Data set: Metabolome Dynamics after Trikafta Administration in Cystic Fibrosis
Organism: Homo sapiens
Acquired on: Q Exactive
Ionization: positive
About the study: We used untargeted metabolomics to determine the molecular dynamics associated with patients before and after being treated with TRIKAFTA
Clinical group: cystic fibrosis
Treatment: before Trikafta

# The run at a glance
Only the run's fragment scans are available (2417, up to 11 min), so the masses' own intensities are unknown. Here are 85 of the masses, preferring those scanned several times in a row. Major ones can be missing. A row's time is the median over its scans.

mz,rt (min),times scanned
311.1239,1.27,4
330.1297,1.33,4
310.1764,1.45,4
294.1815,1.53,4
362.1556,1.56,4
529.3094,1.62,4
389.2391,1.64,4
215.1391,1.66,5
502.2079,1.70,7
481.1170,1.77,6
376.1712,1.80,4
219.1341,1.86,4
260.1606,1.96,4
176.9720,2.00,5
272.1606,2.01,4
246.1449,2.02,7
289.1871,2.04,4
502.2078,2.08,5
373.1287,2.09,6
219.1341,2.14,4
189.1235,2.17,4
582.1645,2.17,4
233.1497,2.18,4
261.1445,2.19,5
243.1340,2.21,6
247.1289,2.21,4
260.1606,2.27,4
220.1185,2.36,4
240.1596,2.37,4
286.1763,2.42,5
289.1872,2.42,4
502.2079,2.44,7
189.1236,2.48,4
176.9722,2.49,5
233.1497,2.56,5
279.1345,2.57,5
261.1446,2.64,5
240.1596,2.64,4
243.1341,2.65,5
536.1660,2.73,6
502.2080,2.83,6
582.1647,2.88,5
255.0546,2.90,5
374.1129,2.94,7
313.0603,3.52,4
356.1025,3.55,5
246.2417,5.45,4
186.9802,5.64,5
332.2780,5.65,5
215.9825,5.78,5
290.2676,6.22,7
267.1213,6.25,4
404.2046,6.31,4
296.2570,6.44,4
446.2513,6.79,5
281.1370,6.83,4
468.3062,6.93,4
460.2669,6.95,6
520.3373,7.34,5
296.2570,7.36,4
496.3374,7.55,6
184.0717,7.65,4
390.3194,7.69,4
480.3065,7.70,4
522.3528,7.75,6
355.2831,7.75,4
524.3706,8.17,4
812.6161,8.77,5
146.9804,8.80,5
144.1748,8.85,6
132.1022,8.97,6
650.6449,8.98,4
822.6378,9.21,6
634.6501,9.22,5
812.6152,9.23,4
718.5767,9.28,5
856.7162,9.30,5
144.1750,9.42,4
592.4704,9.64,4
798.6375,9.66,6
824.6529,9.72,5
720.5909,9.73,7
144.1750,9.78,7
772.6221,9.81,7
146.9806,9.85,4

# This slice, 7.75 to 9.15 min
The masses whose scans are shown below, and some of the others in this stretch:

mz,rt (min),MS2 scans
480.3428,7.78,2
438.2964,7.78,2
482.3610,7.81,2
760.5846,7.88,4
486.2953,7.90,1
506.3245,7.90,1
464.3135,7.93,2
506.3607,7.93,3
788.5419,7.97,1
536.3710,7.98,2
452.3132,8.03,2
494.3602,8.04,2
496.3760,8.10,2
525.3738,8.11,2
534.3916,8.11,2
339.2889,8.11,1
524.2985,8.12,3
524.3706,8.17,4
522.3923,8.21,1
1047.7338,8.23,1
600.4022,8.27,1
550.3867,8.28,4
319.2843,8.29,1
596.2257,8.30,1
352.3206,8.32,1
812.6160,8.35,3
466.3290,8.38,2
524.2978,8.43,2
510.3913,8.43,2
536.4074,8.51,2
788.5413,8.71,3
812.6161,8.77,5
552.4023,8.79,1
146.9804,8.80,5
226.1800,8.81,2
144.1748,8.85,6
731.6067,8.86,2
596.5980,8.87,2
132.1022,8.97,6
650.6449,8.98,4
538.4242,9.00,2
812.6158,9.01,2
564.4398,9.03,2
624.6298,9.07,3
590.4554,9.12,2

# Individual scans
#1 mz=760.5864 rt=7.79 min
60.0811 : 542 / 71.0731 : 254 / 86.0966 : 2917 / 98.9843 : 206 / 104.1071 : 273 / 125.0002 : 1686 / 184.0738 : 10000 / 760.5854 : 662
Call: Lipid: PC 34:1 (C42H82NO8P, [M+H]+).

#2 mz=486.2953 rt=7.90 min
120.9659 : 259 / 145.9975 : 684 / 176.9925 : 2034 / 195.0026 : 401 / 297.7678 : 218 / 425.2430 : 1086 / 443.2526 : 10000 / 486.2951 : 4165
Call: Assigned product ions: 443.2526 C21H41NaO6P+, 425.2430 C21H39NaO5P+, 195.0026 C3H9NaO6P+, 176.9925 C3H7NaO5P+, 145.9975 C2H6NNaO3P+. [M+Na]+ of LPE O-18:2, C23H46NO6P.

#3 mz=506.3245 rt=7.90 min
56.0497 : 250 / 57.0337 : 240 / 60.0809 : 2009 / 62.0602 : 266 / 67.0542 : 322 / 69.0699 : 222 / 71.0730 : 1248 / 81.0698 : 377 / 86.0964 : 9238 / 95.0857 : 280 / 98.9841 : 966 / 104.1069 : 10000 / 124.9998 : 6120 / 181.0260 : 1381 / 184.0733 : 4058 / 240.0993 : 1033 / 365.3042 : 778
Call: Composition C25H49NO7P+; not identified further. Class: Glycerophospholipids.

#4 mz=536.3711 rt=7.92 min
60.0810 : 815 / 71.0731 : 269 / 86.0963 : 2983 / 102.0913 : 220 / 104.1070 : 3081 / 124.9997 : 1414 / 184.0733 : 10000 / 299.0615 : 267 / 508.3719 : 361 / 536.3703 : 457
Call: LPC 19:1, C27H54NO7P, [M+H]+; lysophosphatidylcholine by its class-specific fragments.

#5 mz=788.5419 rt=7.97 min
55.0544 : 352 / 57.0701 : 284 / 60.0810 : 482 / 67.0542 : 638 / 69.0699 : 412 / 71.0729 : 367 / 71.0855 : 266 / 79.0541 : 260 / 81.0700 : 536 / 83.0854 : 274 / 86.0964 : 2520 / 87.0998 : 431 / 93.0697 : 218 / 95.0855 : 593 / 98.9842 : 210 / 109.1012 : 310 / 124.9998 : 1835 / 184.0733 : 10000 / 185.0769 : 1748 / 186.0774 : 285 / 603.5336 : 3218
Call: Fragment formulas: 603.5336 C39H71O4+, 95.0855 C7H11+, 67.0542 C5H7+. Level 3: PS 36:2 | C42H78NO10P | [M+H]+.

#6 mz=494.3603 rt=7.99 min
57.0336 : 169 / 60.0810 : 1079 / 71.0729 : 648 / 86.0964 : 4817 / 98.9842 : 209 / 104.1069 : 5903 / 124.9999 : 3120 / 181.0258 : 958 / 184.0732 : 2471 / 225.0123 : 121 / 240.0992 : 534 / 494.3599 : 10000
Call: [M+H]+ of LPC O-17:1, C25H52NO6P.

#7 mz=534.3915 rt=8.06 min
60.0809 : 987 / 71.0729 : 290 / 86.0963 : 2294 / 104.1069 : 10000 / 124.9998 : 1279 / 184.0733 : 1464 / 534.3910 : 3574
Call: Composition C28H57NO6P+; not identified further.

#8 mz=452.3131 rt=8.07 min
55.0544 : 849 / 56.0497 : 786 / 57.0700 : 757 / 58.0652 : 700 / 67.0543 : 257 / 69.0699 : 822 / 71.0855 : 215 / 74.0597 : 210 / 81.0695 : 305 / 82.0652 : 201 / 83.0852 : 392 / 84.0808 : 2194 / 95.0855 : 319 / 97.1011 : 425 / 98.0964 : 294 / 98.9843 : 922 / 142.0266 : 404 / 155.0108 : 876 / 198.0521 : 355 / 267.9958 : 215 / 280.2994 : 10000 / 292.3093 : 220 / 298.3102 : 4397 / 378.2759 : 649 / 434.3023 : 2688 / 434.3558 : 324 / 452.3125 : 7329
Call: [M+H]+ of LPE O-17:1, C22H46NO6P.

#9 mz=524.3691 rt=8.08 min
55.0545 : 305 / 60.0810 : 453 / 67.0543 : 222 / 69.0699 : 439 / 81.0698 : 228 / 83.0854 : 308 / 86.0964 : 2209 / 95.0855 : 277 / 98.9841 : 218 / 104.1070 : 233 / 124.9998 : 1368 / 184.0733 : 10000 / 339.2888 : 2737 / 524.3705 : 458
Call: LPC 18:0, C26H54NO7P, [M+H]+; lysophosphatidylcholine by its class-specific fragments.

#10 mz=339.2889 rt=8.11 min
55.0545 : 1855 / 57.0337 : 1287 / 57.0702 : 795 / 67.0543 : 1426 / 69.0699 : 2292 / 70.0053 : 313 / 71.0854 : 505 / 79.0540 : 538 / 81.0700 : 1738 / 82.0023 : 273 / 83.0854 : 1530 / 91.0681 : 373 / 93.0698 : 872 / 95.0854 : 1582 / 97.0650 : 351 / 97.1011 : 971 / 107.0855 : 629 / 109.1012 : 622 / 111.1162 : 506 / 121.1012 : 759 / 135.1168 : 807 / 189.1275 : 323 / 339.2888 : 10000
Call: Peaks explained: 69.0699 C5H9+, 55.0545 C4H7+. Composition C21H39O3+; not identified further. Class: Glycerolipids.

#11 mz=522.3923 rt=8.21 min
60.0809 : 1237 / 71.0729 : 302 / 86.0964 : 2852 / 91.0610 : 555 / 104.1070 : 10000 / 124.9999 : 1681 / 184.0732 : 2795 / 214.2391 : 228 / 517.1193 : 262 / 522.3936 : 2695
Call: Assigned product ions: 184.0732 C5H15NO4P+, 124.9999 C2H6O4P+, 104.1070 C5H14NO+, 86.0964 C5H12N+, 60.0809 C3H10N+. [M+H]+ of LPC O-19:1, C27H56NO6P.

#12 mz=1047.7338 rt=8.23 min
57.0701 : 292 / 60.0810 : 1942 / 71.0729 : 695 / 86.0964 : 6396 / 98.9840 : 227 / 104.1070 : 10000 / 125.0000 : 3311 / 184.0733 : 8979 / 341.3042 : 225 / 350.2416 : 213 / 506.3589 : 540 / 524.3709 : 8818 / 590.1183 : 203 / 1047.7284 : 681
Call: Appears at about the same time as scan 9, and the two masses fit one molecule, C26H54NO7P, as [M+H]+ there and [2M+H]+ here. That would make the ion C52H109N2O14P2+.

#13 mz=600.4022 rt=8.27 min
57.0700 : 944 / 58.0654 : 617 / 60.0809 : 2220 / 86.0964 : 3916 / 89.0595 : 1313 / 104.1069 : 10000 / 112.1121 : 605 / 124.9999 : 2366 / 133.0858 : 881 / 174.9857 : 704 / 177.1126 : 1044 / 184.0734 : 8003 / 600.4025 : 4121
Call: Fragment formulas: 184.0734 C5H15NO4P+, 124.9999 C2H6O4P+, 104.1069 C5H14NO+, 86.0964 C5H12N+, 60.0809 C3H10N+, 57.0700 C4H9+. Lipid: LPC 24:4 (C32H58NO7P, [M+H]+).

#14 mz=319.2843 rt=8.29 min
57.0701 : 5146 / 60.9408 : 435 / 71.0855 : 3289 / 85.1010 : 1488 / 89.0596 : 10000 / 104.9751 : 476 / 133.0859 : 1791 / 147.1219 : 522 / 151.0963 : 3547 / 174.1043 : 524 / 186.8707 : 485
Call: Neutral formula C18H38O4 ([M+H]+); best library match Triethylene Glycol Monododecyl Ether, SMILES OCCOCCOCCOCCCCCCCCCCCC. Chain, branch and double-bond positions are not determined.

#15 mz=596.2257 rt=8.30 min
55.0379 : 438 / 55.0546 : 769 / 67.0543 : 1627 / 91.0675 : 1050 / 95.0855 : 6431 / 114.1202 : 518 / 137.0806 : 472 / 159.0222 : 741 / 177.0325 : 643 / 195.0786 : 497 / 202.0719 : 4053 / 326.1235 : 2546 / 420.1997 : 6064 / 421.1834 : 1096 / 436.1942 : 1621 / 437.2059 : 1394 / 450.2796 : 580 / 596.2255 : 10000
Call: C26H33F3N7O4S+; most likely C26H32F3N7O4S as [M+H]+. No structure assigned. Class: Pyridines and derivatives.

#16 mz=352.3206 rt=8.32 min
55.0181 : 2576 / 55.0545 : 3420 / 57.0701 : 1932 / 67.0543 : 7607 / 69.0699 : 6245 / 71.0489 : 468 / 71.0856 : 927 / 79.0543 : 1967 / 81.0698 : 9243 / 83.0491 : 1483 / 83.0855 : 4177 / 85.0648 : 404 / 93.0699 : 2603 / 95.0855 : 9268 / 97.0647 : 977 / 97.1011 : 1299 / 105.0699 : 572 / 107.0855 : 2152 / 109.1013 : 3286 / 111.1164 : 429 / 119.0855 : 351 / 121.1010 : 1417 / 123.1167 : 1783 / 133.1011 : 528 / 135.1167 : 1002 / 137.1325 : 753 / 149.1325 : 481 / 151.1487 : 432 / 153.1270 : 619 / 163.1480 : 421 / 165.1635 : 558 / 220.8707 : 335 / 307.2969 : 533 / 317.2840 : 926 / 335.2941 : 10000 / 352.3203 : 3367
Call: C22H42NO2+; most likely C22H38O2 as [M+NH4]+. No structure assigned. Class: Fatty Acyls.

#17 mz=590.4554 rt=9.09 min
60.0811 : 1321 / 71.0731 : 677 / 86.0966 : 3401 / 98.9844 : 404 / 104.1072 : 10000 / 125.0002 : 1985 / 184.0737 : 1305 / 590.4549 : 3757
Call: Fragment formulas: 104.1072 C5H14NO+, 86.0966 C5H12N+. Composition C32H65NO6P+; not identified further. Class: Glycerophospholipids.

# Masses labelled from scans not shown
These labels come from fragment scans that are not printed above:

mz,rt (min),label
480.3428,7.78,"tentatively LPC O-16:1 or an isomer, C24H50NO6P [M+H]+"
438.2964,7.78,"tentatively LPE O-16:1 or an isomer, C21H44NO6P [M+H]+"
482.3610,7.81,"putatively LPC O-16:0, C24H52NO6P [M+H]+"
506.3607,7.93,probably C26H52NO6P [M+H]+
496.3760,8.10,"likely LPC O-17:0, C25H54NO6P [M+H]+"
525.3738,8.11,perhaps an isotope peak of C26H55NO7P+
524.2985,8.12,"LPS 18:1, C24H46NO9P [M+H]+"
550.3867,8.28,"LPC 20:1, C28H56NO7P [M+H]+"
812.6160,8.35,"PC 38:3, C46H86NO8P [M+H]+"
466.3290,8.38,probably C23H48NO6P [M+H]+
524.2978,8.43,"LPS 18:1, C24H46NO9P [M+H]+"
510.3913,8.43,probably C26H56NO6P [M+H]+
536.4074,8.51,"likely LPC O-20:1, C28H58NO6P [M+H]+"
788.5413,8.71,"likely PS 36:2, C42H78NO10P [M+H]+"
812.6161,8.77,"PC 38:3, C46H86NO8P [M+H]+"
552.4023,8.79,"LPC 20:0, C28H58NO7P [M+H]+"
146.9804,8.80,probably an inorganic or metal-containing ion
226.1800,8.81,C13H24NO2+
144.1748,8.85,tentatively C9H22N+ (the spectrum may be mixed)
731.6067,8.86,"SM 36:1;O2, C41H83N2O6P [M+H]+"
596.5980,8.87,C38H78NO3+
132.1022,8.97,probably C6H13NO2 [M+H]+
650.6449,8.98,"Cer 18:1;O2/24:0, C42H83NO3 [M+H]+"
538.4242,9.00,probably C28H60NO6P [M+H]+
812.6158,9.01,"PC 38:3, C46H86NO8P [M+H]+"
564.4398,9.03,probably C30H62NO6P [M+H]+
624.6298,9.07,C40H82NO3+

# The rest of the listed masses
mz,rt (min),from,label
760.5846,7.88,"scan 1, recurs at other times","PC 34:1, C42H82NO8P [M+H]+ (perhaps background, or a peak's tail)"
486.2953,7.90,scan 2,"LPE O-18:2, C23H46NO6P [M+Na]+"
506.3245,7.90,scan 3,C25H49NO7P+
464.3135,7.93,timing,probably [M+H]+ of the molecule that gives 486.2953 (LPE O-18:2)
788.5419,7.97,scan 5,"PS 36:2, C42H78NO10P [M+H]+"
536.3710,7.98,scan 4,"LPC 19:1, C27H54NO7P [M+H]+"
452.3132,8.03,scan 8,"LPE O-17:1, C22H46NO6P [M+H]+"
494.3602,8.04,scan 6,"LPC O-17:1, C25H52NO6P [M+H]+"
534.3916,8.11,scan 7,C28H57NO6P+
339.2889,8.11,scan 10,C21H39O3+
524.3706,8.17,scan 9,"LPC 18:0, C26H54NO7P [M+H]+"
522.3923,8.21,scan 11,"LPC O-19:1, C27H56NO6P [M+H]+"
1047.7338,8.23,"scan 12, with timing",probably [2M+H]+ of the molecule that gives 524.3706 (LPC 18:0)
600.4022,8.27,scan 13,"LPC 24:4, C32H58NO7P [M+H]+"
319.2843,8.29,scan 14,"putatively Triethylene Glycol Monododecyl Ether or an isomer, C18H38O4 [M+H]+, usually a lab contaminant"
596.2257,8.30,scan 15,probably C26H32F3N7O4S [M+H]+
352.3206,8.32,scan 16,probably C22H38O2 [M+NH4]+
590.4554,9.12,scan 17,C32H65NO6P+

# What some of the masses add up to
- At 7.90 min, 2 masses probably come from one molecule, LPE O-18:2 (C23H46NO6P): 486.2953 [M+Na]+ and 464.3135 [M+H]+.
- At 8.17 min, 2 masses probably come from one molecule, LPC 18:0 (C26H54NO7P): 524.3706 [M+H]+ and 1047.7338 [2M+H]+.